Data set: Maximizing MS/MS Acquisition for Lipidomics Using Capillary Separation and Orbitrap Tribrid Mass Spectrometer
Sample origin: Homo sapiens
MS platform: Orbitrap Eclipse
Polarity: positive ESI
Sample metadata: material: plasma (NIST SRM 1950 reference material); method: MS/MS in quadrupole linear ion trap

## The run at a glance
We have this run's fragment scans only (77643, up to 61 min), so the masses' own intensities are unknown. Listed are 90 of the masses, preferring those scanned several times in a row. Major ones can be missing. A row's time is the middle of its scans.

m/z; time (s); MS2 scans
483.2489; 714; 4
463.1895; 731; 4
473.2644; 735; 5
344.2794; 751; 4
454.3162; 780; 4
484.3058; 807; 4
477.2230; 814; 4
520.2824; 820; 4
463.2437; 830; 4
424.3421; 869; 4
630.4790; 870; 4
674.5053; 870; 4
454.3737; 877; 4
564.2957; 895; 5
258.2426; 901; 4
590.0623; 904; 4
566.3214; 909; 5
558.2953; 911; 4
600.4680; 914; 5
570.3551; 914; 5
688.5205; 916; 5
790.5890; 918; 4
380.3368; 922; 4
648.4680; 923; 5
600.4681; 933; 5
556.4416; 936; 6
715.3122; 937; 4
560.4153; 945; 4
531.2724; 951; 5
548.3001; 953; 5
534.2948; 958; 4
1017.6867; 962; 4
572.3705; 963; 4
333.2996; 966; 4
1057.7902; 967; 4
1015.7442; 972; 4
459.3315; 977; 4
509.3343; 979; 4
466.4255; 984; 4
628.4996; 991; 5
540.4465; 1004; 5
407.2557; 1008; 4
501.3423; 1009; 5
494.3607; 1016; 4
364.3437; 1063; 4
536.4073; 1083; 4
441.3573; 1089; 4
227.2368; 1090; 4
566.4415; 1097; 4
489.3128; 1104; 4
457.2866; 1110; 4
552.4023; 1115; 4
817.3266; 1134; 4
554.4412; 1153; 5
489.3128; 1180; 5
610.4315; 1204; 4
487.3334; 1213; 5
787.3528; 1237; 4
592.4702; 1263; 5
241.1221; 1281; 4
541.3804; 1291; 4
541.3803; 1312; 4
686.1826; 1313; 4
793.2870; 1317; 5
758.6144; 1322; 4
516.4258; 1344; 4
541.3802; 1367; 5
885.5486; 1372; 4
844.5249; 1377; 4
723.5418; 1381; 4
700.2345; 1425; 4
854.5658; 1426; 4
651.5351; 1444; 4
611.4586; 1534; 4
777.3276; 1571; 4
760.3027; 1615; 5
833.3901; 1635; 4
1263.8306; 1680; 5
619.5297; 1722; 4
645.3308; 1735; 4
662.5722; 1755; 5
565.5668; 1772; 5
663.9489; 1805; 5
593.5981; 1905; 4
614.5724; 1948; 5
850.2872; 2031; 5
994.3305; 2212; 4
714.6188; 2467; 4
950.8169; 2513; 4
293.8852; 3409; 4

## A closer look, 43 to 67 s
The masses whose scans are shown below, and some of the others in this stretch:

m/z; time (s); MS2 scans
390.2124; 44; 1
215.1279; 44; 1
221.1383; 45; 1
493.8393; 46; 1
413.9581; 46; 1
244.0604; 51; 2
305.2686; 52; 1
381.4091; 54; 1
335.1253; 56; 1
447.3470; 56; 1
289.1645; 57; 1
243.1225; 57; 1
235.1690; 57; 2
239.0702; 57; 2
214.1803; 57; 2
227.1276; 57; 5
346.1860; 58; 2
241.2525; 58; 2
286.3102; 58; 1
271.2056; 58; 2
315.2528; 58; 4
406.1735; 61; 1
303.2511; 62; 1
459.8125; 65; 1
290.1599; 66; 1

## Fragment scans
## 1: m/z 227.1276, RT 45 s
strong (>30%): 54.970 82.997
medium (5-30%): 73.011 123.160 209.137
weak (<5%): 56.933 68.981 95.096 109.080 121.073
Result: Composition C12H19O4+; not identified further. A better scan would help confirm this. Some main peaks are unassigned, so the spectrum may be mixed.

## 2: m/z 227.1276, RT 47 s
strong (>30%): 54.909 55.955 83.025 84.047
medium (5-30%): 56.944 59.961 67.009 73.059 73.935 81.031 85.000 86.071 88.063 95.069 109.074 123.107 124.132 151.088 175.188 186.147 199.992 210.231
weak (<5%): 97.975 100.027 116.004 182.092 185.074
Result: Composition C12H19O4+; not identified further. A better scan would help confirm this. Some main peaks are unassigned, so the spectrum may be mixed.

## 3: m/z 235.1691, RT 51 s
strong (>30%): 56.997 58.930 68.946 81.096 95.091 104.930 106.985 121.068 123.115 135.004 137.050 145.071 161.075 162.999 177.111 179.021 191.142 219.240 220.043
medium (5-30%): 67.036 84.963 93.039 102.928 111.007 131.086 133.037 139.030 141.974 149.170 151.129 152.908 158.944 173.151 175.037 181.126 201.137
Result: Best ion formula, uncertain: C15H23O2+. Some main peaks are unassigned, so the spectrum may be mixed.

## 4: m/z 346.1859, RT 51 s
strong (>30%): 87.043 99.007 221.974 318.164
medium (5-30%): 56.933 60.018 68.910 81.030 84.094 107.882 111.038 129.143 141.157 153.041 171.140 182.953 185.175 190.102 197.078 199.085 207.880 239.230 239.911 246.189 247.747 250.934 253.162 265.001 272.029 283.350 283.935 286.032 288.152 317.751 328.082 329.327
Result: Best ion formula, uncertain: C16H28NO7+. Some main peaks are unassigned, so the spectrum may be mixed.

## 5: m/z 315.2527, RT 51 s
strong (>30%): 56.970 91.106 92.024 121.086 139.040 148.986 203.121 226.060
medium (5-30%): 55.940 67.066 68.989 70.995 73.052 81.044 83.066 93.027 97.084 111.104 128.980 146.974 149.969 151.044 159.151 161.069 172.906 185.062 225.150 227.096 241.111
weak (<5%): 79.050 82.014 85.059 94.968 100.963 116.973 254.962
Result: Best ion formula, uncertain: C18H35O4+. A better scan would help confirm this. Some main peaks are unassigned, so the spectrum may be mixed.

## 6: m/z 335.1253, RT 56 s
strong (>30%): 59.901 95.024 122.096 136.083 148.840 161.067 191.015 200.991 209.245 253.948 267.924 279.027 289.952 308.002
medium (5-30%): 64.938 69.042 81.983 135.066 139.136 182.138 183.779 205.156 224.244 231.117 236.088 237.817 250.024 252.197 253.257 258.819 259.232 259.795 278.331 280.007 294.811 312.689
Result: Unknown.

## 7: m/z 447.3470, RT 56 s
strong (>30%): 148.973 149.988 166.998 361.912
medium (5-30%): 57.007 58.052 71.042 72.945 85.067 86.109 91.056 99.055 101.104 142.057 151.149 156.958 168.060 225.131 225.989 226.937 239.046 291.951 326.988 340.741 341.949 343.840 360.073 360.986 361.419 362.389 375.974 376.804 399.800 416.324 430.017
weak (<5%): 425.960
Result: Best ion formula, uncertain: C28H47O4+. Some main peaks are unassigned, so the spectrum may be mixed.

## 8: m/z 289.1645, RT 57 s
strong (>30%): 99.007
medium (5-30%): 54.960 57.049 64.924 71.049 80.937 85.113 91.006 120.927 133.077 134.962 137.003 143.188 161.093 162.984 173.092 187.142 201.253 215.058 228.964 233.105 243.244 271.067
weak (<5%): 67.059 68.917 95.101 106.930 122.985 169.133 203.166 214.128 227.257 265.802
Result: Best ion formula, uncertain: C14H25O6+. Some main peaks are unassigned, so the spectrum may be mixed.

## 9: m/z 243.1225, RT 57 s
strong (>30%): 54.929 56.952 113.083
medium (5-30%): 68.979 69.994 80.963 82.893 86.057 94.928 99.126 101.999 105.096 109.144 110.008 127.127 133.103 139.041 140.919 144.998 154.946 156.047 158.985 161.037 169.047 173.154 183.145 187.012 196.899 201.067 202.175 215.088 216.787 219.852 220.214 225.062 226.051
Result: Best ion formula, uncertain: C12H19O5+. Another ion of the same compound would help confirm this. Some main peaks are unassigned, so the spectrum may be mixed.

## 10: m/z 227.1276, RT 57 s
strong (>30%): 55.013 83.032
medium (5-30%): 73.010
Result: Composition C12H19O4+; not identified further. A better scan would help confirm this. Some main peaks are unassigned, so the spectrum may be mixed.

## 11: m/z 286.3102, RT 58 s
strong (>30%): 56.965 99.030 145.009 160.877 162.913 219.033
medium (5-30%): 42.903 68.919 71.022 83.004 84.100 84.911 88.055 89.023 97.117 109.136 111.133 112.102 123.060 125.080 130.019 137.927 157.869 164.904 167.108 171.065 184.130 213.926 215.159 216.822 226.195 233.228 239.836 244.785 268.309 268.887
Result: No annotation.

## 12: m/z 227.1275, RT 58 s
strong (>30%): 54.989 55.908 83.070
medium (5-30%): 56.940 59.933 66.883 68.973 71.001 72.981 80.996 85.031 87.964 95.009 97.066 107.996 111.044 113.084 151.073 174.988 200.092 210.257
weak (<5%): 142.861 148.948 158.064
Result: Composition C12H19O4+; not identified further. A better scan would help confirm this. Some main peaks are unassigned, so the spectrum may be mixed.

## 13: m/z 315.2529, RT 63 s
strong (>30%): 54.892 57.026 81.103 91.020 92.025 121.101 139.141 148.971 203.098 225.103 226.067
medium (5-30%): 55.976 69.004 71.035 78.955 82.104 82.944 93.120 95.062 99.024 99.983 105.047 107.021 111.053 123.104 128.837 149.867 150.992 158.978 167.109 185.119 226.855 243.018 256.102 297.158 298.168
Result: Best ion formula, uncertain: C18H35O4+. Some main peaks are unassigned, so the spectrum may be mixed.

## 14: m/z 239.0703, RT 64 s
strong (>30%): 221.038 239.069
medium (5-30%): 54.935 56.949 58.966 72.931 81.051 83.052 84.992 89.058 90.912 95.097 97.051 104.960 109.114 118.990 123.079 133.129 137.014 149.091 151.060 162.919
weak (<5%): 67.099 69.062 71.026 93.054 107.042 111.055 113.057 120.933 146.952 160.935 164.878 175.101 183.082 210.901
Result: Not annotated.

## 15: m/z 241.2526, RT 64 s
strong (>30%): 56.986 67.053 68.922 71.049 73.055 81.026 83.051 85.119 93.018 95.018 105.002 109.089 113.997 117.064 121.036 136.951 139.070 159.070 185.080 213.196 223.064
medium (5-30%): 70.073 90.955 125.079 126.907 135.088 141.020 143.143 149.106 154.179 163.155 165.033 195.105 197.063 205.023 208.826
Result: Not annotated.

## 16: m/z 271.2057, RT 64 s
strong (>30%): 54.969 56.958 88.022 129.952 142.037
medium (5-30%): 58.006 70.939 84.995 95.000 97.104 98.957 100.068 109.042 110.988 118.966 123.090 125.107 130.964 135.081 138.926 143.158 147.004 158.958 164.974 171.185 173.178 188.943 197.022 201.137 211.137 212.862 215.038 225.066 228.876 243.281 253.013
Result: Not annotated.

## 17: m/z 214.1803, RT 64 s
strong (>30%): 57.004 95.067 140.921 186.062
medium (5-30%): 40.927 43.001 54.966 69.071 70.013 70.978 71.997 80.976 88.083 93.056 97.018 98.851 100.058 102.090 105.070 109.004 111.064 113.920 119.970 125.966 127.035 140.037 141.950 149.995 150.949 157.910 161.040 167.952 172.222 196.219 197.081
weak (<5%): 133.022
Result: Best ion formula, uncertain: C12H24NO2+. Some main peaks are unassigned, so the spectrum may be mixed.

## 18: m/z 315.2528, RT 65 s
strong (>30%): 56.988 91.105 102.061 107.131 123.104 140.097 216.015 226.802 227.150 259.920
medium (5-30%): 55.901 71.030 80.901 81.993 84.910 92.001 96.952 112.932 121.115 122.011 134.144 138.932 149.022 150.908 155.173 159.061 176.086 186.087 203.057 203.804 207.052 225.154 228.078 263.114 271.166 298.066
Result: Best ion formula, uncertain: C18H35O4+. Some main peaks are unassigned, so the spectrum may be mixed.

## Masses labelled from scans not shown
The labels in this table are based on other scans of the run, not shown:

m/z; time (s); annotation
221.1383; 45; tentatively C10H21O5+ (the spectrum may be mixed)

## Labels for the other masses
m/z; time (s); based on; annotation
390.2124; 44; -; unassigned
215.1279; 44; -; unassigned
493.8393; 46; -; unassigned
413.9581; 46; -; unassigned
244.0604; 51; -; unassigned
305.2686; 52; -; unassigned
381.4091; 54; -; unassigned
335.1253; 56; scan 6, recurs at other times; unassigned (perhaps background, or a peak's tail)
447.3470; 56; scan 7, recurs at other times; tentatively C28H47O4+ (the spectrum may be mixed) (perhaps background, or a peak's tail)
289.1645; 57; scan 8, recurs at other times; tentatively C14H25O6+ (the spectrum may be mixed) (perhaps background, or a peak's tail)
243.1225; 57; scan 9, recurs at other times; tentatively C12H19O5+ (the spectrum may be mixed) (perhaps background, or a peak's tail)
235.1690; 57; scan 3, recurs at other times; tentatively C15H23O2+ (the spectrum may be mixed) (perhaps background, or a peak's tail)
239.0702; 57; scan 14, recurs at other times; unassigned (perhaps background, or a peak's tail)
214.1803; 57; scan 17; tentatively C12H24NO2+ (the spectrum may be mixed)
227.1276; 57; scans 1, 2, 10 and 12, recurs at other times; probably C12H19O4+ (the spectrum may be mixed) (perhaps background, or a peak's tail)
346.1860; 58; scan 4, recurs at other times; tentatively C16H28NO7+ (the spectrum may be mixed) (perhaps background, or a peak's tail)
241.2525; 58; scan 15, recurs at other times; unassigned (perhaps background, or a peak's tail)
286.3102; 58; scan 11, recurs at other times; unassigned (perhaps background, or a peak's tail)
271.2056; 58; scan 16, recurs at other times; unassigned (perhaps background, or a peak's tail)
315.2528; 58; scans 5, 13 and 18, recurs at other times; tentatively C18H35O4+ (the spectrum may be mixed) (perhaps background, or a peak's tail)
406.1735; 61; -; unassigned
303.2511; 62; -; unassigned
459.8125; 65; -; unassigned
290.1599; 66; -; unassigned